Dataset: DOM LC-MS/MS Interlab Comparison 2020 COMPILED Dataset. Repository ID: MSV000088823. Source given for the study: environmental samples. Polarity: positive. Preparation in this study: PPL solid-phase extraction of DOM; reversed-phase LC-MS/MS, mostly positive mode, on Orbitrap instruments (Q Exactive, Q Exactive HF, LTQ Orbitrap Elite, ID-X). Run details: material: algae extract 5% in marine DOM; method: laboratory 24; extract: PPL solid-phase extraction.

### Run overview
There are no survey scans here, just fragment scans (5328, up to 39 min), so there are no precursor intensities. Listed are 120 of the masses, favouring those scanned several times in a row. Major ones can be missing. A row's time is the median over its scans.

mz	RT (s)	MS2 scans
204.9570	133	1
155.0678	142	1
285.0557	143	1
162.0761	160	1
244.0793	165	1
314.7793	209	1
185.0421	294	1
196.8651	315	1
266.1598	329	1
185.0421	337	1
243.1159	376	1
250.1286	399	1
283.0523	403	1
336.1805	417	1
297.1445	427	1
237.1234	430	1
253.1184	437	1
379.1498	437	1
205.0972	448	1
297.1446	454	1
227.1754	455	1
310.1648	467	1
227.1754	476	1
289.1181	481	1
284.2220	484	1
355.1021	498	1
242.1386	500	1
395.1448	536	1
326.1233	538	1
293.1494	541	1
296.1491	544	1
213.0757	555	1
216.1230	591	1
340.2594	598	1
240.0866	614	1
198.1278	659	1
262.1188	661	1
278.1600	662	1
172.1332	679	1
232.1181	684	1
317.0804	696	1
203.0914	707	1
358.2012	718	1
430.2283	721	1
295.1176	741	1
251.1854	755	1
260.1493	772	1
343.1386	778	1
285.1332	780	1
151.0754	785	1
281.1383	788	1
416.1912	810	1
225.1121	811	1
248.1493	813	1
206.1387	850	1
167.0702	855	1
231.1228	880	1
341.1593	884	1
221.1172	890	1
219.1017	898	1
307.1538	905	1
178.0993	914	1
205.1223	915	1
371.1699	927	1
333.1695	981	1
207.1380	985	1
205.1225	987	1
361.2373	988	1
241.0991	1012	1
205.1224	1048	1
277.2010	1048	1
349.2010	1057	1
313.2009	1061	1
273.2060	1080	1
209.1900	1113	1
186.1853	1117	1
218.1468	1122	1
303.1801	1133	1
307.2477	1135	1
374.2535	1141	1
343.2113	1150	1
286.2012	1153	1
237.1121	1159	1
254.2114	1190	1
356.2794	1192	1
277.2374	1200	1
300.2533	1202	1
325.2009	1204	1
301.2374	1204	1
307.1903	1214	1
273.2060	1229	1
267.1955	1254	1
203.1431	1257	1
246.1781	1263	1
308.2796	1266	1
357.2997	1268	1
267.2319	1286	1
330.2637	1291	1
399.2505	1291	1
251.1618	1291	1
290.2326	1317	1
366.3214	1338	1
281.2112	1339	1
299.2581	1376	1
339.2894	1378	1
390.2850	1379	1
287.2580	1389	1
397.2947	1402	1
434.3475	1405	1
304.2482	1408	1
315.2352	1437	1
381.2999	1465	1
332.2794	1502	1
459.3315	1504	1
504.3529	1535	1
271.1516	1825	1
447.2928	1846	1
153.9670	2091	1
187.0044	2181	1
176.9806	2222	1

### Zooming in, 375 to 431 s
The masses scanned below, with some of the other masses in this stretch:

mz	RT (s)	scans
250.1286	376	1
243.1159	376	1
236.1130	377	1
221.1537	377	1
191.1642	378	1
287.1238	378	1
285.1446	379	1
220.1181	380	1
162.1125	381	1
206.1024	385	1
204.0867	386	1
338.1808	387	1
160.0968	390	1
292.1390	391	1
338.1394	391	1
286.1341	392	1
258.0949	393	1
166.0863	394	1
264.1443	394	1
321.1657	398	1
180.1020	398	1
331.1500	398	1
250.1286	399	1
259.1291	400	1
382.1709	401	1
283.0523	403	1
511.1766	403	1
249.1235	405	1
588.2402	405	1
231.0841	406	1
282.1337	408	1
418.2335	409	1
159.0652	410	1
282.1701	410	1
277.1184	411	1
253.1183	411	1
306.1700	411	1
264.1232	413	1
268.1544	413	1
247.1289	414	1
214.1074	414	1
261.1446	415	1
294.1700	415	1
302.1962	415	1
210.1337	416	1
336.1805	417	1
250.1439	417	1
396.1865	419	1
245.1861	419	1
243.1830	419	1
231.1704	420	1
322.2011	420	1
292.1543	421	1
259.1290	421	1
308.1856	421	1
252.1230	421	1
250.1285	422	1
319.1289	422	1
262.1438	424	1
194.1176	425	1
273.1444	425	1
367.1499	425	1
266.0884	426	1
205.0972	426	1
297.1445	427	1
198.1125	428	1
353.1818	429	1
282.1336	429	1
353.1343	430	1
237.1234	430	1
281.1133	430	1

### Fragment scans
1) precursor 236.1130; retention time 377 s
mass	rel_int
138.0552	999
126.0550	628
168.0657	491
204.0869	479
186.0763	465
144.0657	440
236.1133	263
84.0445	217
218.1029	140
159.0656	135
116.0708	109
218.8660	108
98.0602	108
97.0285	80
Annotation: Likely Methyl 2-acetamido-2-deoxy-glucopyranoside, COC1OC(CO)C(O)C(O)C1NC(C)=O or a close isomer (C9H17NO6, [M+H]+). Confidence 0.75.
Peak formulas, by exact mass:
  236.1133 precursor
  218.1029 C9H16NO5+ (loss of H2O)
  204.0869 C8H14NO5+ (loss of CH4O)
  186.0763 C8H12NO4+
  168.0657 C8H10NO3+
  159.0656 C7H11O4+ (loss of C2H7NO2)
  144.0657 C6H10NO3+ (loss of C3H8O3)
  138.0552 C7H8NO2+
  126.0550 C6H8NO2+
  116.0708 C5H10NO2+
  98.0602 C5H8NO+
  97.0285 C5H5O2+
  84.0445 C4H6NO+

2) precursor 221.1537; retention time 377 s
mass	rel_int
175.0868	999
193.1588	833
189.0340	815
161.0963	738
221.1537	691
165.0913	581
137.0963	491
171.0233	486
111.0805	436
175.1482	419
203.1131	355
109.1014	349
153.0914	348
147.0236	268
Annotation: Likely formula C14H20O2 ([M+H]+, ion C14H21O2+). Confidence 0.87.
Peak formulas, by exact mass:
  221.1537 precursor
  193.1588 C13H21O+ (loss of CO)
  175.1482 C13H19+ (loss of CH2O2)
  165.0913 C10H13O2+ (loss of C4H8)
  161.0963 C11H13O+ (loss of C3H8O)
  153.0914 C9H13O2+ (loss of C5H8)
  137.0963 C9H13O+ (loss of C5H8O)
  111.0805 C7H11O+
  109.1014 C8H13+

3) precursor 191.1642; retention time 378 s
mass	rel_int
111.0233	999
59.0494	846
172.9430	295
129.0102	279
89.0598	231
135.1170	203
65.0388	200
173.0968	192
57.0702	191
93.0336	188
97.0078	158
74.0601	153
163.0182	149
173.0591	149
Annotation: Likely formula C10H22O3 ([M+H]+, ion C10H23O3+).

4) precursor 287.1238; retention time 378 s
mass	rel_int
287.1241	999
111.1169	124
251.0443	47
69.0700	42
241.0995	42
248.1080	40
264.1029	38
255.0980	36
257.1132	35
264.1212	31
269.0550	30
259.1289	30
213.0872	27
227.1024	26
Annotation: Precursor loses CO to 259.1289, CH2O to 257.1132, CH4O to 255.0980, C2H4O2 to 227.1024. By mass alone: 111.1169 C8H15+, 69.0700 C5H9+.

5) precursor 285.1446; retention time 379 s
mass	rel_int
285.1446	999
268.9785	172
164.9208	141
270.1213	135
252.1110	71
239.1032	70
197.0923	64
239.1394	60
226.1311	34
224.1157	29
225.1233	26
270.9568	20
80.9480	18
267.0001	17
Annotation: Best ion formula, uncertain: C13H21N2O5+. Confidence 0.67.
Peak formulas, by exact mass:
  285.1446 precursor
  270.1213 C12H18N2O5+•
  252.1110 C12H16N2O4+•
  239.1394 C12H19N2O3+ (loss of CH2O2)
  239.1032 C11H15N2O4+ (loss of C2H6O)
  226.1311 C11H18N2O3+•
  225.1233 C11H17N2O3+ (loss of C2H4O2)
  224.1157 C11H16N2O3+•
  197.0923 C9H13N2O3+ (loss of C4H8O2)

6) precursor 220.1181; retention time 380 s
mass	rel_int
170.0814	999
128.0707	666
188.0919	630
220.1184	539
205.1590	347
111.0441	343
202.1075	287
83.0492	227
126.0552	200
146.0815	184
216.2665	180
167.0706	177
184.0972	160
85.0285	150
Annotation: Likely formula C9H17NO5 ([M+H]+, ion C9H18NO5+). Confidence 0.98.
Peak formulas, by exact mass:
  220.1184 precursor
  202.1075 C9H16NO4+ (loss of H2O)
  188.0919 C8H14NO4+ (loss of CH4O)
  184.0972 C9H14NO3+ (loss of 2 H2O)
  170.0814 C8H12NO3+
  167.0706 C9H11O3+ (loss of 2 H2O + NH3)
  146.0815 C6H12NO3+ (loss of C3H6O2)
  128.0707 C6H10NO2+ (loss of C3H8O3)
  126.0552 C6H8NO2+
  111.0441 C6H7O2+
  85.0285 C4H5O2+
  83.0492 C5H7O+

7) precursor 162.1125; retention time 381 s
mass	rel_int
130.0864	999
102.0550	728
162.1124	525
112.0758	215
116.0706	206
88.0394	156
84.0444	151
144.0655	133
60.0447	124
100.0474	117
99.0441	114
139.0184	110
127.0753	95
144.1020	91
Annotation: Composition C7H16NO3+; not identified further. Confidence 1.00.
Peak formulas, by exact mass:
  162.1124 precursor
  144.1020 C7H14NO2+ (loss of H2O)
  130.0864 C6H12NO2+ (loss of CH4O)
  127.0753 C7H11O2+ (loss of H2O + NH3)
  116.0706 C5H10NO2+ (loss of C2H6O)
  112.0758 C6H10NO+
  102.0550 C4H8NO2+ (loss of C3H8O)
  99.0441 C5H7O2+
  88.0394 C3H6NO2+ (loss of C4H10O)
  84.0444 C4H6NO+
  60.0447 C2H6NO+

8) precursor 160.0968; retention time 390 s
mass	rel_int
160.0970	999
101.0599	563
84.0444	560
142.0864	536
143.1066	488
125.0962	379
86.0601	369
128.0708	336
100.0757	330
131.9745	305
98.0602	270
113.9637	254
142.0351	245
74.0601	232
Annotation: Composition C7H14NO3+; not identified further. Possibly formed in the source. Confidence 1.00.
Peak formulas, by exact mass:
  160.0970 precursor
  142.0864 C7H12NO2+ (loss of H2O)
  128.0708 C6H10NO2+ (loss of CH4O)
  101.0599 C5H9O2+ (loss of C2H5NO)
  100.0757 C5H10NO+ (loss of C2H4O2)
  98.0602 C5H8NO+ (loss of C2H6O2)
  86.0601 C4H8NO+ (loss of C3H6O2)
  84.0444 C4H6NO+ (loss of C3H8O2)
  74.0601 C3H8NO+ (loss of C4H6O2)

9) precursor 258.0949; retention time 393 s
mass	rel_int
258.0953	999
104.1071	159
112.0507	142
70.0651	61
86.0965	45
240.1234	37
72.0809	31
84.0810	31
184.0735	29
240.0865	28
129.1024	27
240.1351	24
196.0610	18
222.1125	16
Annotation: Composition C9H17NNaO6+; not identified further. This ion alone may not settle the call. Confidence 0.94.
Peak formulas, by exact mass:
  258.0953 precursor
  104.1071 C5H14NO+
  86.0965 C5H12N+
  84.0810 C5H10N+
  72.0809 C4H10N+
  70.0651 C4H8N+

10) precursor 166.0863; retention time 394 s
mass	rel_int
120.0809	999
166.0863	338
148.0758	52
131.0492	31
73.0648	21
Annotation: [M+H]+ of Phenylalanine (C9H11NO2); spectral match. NC(Cc1ccccc1)C(=O)O.
Peak formulas, by exact mass:
  166.0863 precursor
  131.0492 C9H7O+ (loss of H2O + NH3)
  120.0809 C8H10N+ (loss of CH2O2)

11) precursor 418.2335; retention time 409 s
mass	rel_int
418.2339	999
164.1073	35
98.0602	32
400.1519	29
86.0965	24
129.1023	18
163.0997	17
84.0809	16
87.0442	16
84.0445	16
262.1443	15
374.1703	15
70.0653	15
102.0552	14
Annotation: By mass alone: 164.1073 C10H14NO+, 129.1023 C6H13N2O+, 102.0552 C4H8NO2+, 98.0602 C5H8NO+, 87.0442 C4H7O2+, 86.0965 C5H12N+, 84.0809 C5H10N+, 84.0445 C4H6NO+, 70.0653 C4H8N+. Possible markers: 86.0965 (leucine or isoleucine immonium), 84.0809 (lysine or pipecolate immonium), 84.0445 (glutamate or glutamine fragment).

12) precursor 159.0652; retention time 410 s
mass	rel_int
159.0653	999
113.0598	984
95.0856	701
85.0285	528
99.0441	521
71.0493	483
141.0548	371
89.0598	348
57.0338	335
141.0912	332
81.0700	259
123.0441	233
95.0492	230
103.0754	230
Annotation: Composition C7H11O4+; not identified further. Confidence 1.00.
Peak formulas, by exact mass:
  159.0653 precursor
  141.0548 C7H9O3+ (loss of H2O)
  123.0441 C7H7O2+ (loss of 2 H2O)
  113.0598 C6H9O2+ (loss of CH2O2)
  103.0754 C5H11O2+ (loss of C2O2)
  99.0441 C5H7O2+ (loss of C2H4O2)
  95.0492 C6H7O+ (loss of CH2O2 + H2O)
  89.0598 C4H9O2+ (loss of C3H2O2)
  85.0285 C4H5O2+ (loss of C3H6O2)
  81.0700 C6H9+ (loss of CH2O4)
  71.0493 C4H7O+ (loss of C3H4O3)
  57.0338 C3H5O+

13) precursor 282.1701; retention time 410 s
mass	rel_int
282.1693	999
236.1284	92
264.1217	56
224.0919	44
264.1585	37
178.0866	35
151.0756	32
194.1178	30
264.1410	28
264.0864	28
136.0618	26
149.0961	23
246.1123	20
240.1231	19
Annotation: Likely formula C15H23NO4 ([M+H]+, ion C15H24NO4+). Confidence 0.87.
Peak formulas, by exact mass:
  282.1693 precursor
  240.1231 C12H18NO4+ (loss of C3H6)
  236.1284 C13H18NO3+ (loss of C2H6O)
  224.0919 C11H14NO4+ (loss of C4H10)
  194.1178 C11H16NO2+ (loss of C4H8O2)
  178.0866 C10H12NO2+
  151.0756 C9H11O2+
  149.0961 C10H13O+

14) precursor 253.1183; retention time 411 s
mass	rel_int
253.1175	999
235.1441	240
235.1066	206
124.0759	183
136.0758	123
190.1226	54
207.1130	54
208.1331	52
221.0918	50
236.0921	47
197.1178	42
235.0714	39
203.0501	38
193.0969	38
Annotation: Likely formula C12H16N2O4 ([M+H]+, ion C12H17N2O4+).

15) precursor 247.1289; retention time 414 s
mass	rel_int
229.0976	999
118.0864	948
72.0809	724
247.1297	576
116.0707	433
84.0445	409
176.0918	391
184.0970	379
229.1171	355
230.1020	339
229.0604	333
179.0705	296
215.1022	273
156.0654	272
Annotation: Likely formula C10H18N2O5 ([M+H]+, ion C10H19N2O5+). Confidence 0.82.
Peak formulas, by exact mass:
  247.1297 precursor
  215.1022 C9H15N2O4+ (loss of CH4O)
  184.0970 C9H14NO3+ (loss of CH5NO2)
  176.0918 C7H14NO4+ (loss of C3H5NO)
  156.0654 C7H10NO3+ (loss of C3H9NO2)
  118.0864 C5H12NO2+
  116.0707 C5H10NO2+
  84.0445 C4H6NO+
  72.0809 C4H10N+
Structure candidates for C10H18N2O5 [M+H]+, most likely first:
  2-amino-5-[[(1S)-1-carboxybutyl]amino]-5-oxopentanoic acid, CCCC(NC(=O)CCC(N)C(=O)O)C(=O)O, p=0.32
  gamma-glutamylvaline, CC(C)C(NC(=O)CCC(N)C(=O)O)C(=O)O, p=0.25
  something else, p=0.43

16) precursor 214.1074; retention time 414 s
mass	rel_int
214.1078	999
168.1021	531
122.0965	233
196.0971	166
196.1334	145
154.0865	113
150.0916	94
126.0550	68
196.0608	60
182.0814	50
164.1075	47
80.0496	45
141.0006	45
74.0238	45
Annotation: Composition C10H16NO4+; not identified further. Confidence 1.00.
Peak formulas, by exact mass:
  214.1078 precursor
  196.0971 C10H14NO3+ (loss of H2O)
  182.0814 C9H12NO3+ (loss of CH4O)
  168.1021 C9H14NO2+ (loss of CH2O2)
  154.0865 C8H12NO2+ (loss of C2H4O2)
  150.0916 C9H12NO+ (loss of CH2O2 + H2O)
  126.0550 C6H8NO2+ (loss of C4H8O2)
  122.0965 C8H12N+ (loss of C2H4O4)
  80.0496 C5H6N+
  74.0238 C2H4NO2+

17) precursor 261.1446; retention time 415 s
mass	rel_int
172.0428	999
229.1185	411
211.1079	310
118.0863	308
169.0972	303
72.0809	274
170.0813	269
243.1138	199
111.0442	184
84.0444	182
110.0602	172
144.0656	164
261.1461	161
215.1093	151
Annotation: Likely formula C11H20N2O5 ([M+H]+, ion C11H21N2O5+). Confidence 0.97.
Peak formulas, by exact mass:
  261.1461 precursor
  229.1185 C10H17N2O4+ (loss of CH4O)
  211.1079 C10H15N2O3+
  170.0813 C8H12NO3+ (loss of C3H9NO2)
  169.0972 C8H13N2O2+ (loss of C3H8O3)
  144.0656 C6H10NO3+
  118.0863 C5H12NO2+
  111.0442 C6H7O2+
  110.0602 C6H8NO+
  84.0444 C4H6NO+
  72.0809 C4H10N+

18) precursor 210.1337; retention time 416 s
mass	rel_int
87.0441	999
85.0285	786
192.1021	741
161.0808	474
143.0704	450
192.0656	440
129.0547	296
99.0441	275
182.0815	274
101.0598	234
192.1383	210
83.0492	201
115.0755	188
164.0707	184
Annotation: Likely formula C8H16O5 ([M+NH4]+, ion C8H20NO5+). Confidence 0.95.
Peak formulas, by exact mass:
  161.0808 C7H13O4+
  143.0704 C7H11O3+
  129.0547 C6H9O3+
  115.0755 C6H11O2+
  101.0598 C5H9O2+
  99.0441 C5H7O2+
  87.0441 C4H7O2+
  85.0285 C4H5O2+
  83.0492 C5H7O+

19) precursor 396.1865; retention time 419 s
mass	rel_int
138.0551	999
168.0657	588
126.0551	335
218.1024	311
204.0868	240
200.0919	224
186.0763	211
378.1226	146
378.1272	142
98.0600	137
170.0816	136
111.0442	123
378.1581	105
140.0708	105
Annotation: [M+H]+ of C16H29NO10; a weak lead is COC1OC(C)C(OC2OC(CO)C(O)C(OC)C2NC(C)=O)C(O)C1O or something close to it. Confidence 0.50.
Peak formulas, by exact mass:
  218.1024 C9H16NO5+
  204.0868 C8H14NO5+
  200.0919 C9H14NO4+
  186.0763 C8H12NO4+
  170.0816 C8H12NO3+
  168.0657 C8H10NO3+
  140.0708 C7H10NO2+
  138.0551 C7H8NO2+
  126.0551 C6H8NO2+
  111.0442 C6H7O2+
  98.0600 C5H8NO+

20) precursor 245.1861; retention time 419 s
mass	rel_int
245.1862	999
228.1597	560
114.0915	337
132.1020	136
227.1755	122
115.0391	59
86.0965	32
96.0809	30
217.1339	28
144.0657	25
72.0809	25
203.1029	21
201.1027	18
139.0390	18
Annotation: [M+H]+ of C12H24N2O3, probably N-(6-aminohexanoyl)-6-aminohexanoic acid, NCCCCCC(=O)NCCCCCC(=O)O. Confidence 0.71.
Peak formulas, by exact mass:
  245.1862 precursor
  228.1597 C12H22NO3+ (loss of NH3)
  227.1755 C12H23N2O2+ (loss of H2O)
  144.0657 C6H10NO3+
  132.1020 C6H14NO2+ (*NCCCCCC(=O)O)
  115.0391 C5H7O3+
  114.0915 C6H12NO+ (*C(=O)CCCCCN)
  96.0809 C6H10N+
  86.0965 C5H12N+ (*CCCCCN)
  72.0809 C4H10N+ (*CCCCN)
Structure candidates for C12H24N2O3 [M+H]+, most likely first:
  N-(6-aminohexanoyl)-6-aminohexanoic acid, NCCCCCC(=O)NCCCCCC(=O)O, p=0.71
  something else, p=0.29

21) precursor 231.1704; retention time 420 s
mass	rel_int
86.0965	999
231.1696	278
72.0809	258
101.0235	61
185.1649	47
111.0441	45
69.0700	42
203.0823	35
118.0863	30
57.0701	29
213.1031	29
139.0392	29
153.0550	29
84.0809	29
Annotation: [M+H]+ of C11H22N2O3; a weak lead is H-Ile-Val-OH, CCC(C)C(N)C(=O)NC(C(=O)O)C(C)C or something close to it. Confidence 0.55.
Peak formulas, by exact mass:
  231.1696 precursor
  185.1649 C10H21N2O+ (loss of CH2O2)
  111.0441 C6H7O2+
  101.0235 C4H5O3+
  86.0965 C5H12N+
  72.0809 C4H10N+
  69.0700 C5H9+
Structure candidates for C11H22N2O3 [M+H]+, most likely first:
  H-Ile-Val-OH, CCC(C)C(N)C(=O)NC(C(=O)O)C(C)C, p=0.50
  Leucylvaline, CC(C)CC(N)C(=O)NC(C(=O)O)C(C)C, p=0.06
  something else, p=0.44

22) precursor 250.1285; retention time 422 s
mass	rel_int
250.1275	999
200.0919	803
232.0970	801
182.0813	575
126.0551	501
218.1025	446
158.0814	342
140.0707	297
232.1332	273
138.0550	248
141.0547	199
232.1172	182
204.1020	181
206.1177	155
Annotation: Likely formula C10H19NO6 ([M+H]+, ion C10H20NO6+). Confidence 0.87. Class: Organooxygen compounds.
Peak formulas, by exact mass:
  250.1275 precursor
  232.1172 C10H18NO5+ (loss of H2O)
  218.1025 C9H16NO5+ (loss of CH4O)
  200.0919 C9H14NO4+
  182.0813 C9H12NO3+
  158.0814 C7H12NO3+ (loss of C3H8O3)
  141.0547 C7H9O3+
  140.0707 C7H10NO2+
  138.0550 C7H8NO2+
  126.0551 C6H8NO2+

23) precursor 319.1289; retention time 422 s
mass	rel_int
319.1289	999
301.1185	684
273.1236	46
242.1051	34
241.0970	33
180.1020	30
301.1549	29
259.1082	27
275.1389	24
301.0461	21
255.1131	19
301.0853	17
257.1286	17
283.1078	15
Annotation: Composition C16H19N2O5+; not identified further. Confidence 1.00.
Peak formulas, by exact mass:
  319.1289 precursor
  301.1185 C16H17N2O4+ (loss of H2O)
  273.1236 C15H17N2O3+ (loss of CH2O2)
  241.0970 C14H13N2O2+ (loss of C2H6O3)
  180.1020 C10H14NO2+

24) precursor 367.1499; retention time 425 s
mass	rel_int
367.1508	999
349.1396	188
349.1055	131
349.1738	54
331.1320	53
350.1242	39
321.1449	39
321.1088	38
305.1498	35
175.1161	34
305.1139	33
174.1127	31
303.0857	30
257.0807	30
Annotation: Best ion formula, uncertain: C17H23N2O7+. Confidence 0.87.
Peak formulas, by exact mass:
  367.1508 precursor
  350.1242 C17H20NO7+ (loss of NH3)
  349.1396 C17H21N2O6+ (loss of H2O)
  321.1449 C16H21N2O5+ (loss of CH2O2)
  321.1088 C15H17N2O6+ (loss of C2H6O)
  305.1498 C16H21N2O4+ (loss of CH2O3)
  305.1139 C15H17N2O5+ (loss of C2H6O2)
  303.0857 C16H15O6+
  257.0807 C15H13O4+
  174.1127 C8H16NO3+

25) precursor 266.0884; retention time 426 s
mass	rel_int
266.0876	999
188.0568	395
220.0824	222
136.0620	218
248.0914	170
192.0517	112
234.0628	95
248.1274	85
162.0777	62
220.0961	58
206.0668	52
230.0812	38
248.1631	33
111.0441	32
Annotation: Likely formula C10H11N5O4 ([M+H]+, ion C10H12N5O4+). Confidence 0.94.
Peak formulas, by exact mass:
  266.0876 precursor
  234.0628 C9H8N5O3+ (loss of CH4O)
  220.0824 C9H10N5O2+ (loss of CH2O2)
  206.0668 C8H8N5O2+ (loss of C2H4O2)
  192.0517 C7H6N5O2+ (loss of C3H6O2)
  188.0568 C8H6N5O+ (loss of C2H6O3)
  162.0777 C7H8N5+
  136.0620 C5H6N5+
  111.0441 C6H7O2+
Structure candidates for C10H11N5O4 [M+H]+, most likely first:
  COC(=O)CC(Nc1ncnc2nc[nH]c12)C(=O)O (in silico), p=0.10
  2-(7H-purin-6-ylamino)pentanedioic acid, O=C(O)CCC(Nc1ncnc2nc[nH]c12)C(=O)O, p=0.04
  something else, p=0.86

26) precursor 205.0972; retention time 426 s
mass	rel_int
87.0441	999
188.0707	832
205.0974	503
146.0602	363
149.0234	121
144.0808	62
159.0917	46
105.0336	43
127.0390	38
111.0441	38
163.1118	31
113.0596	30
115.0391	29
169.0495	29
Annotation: Composition C11H13N2O2+; not identified further. Possibly formed in the source. Confidence 1.00.
Peak formulas, by exact mass:
  205.0974 precursor
  188.0707 C11H10NO2+ (loss of NH3)
  159.0917 C10H11N2+ (loss of CH2O2)
  146.0602 C9H8NO+ (loss of C2H5NO)
  144.0808 C10H10N+ (loss of CH3NO2)
  105.0336 C7H5O+
  87.0441 C4H7O2+

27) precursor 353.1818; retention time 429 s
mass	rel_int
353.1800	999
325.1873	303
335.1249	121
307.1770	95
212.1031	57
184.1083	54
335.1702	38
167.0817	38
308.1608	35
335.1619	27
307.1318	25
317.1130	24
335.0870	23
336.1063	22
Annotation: Precursor loses CO to 325.1873, CH3NO to 308.1608, CH2O2 to 307.1770. By mass alone: 167.0817 C8H11N2O2+.

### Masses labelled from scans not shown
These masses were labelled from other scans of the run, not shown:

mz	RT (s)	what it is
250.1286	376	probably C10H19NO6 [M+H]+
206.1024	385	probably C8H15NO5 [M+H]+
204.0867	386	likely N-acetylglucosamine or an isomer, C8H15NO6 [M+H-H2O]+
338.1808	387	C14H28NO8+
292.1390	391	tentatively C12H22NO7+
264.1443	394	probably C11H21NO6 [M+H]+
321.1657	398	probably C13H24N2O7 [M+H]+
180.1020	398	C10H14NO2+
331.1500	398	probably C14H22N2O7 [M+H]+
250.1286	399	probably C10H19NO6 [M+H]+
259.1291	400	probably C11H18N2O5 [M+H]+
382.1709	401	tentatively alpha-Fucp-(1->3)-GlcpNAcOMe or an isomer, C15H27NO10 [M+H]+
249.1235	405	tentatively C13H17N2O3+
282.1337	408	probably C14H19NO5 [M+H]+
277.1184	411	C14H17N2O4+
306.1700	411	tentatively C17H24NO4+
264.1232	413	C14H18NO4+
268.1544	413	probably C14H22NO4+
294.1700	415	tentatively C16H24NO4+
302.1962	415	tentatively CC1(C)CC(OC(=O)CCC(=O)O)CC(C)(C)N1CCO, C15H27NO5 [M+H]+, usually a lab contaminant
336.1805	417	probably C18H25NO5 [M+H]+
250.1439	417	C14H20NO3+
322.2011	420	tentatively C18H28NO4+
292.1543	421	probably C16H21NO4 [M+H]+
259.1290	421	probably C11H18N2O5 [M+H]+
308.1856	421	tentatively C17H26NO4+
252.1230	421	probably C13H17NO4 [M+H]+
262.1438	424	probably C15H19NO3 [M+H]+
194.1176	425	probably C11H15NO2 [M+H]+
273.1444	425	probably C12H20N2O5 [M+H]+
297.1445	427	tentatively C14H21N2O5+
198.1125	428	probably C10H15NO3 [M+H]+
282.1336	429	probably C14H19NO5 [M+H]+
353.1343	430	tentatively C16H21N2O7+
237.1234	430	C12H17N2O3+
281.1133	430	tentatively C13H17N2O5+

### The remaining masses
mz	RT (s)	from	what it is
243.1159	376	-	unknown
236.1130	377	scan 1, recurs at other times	likely Methyl 2-acetamido-2-deoxy-glucopyranoside or an isomer, C9H17NO6 [M+H]+ (perhaps background, or a peak's tail)
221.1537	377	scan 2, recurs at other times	probably C14H20O2 [M+H]+ (perhaps background, or a peak's tail)
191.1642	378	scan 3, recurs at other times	probably C10H22O3 [M+H]+ (perhaps background, or a peak's tail)
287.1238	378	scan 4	unknown
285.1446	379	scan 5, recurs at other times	tentatively C13H21N2O5+ (perhaps background, or a peak's tail)
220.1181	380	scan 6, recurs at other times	probably C9H17NO5 [M+H]+ (perhaps background, or a peak's tail)
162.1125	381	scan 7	C7H16NO3+
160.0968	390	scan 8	C7H14NO3+
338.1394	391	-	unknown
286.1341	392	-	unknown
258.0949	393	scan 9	probably C9H17NNaO6+
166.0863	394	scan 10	putatively Phenylalanine, C9H11NO2 [M+H]+
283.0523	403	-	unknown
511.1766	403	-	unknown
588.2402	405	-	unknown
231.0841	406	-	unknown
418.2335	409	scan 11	unknown
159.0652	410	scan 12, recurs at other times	C7H11O4+ (perhaps background, or a peak's tail)
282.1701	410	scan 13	probably C15H23NO4 [M+H]+
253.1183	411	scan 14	probably C12H16N2O4 [M+H]+
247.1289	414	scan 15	probably C10H18N2O5 [M+H]+
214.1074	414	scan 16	C10H16NO4+
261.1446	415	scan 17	probably C11H20N2O5 [M+H]+
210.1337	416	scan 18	probably C8H16O5 [M+NH4]+
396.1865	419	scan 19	tentatively COC1OC(C)C(OC2OC(CO)C(O)C(OC)C2NC(C)=O)C(O)C1O or an isomer, C16H29NO10 [M+H]+
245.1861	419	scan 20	likely N-(6-aminohexanoyl)-6-aminohexanoic acid, C12H24N2O3 [M+H]+, usually a lab contaminant
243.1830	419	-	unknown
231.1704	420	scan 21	tentatively H-Ile-Val-OH or an isomer, C11H22N2O3 [M+H]+
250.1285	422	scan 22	probably C10H19NO6 [M+H]+
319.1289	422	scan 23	C16H19N2O5+
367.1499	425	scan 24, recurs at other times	tentatively C17H23N2O7+ (perhaps background, or a peak's tail)
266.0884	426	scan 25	probably C10H11N5O4 [M+H]+
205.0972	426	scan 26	C11H13N2O2+
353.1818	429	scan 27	unknown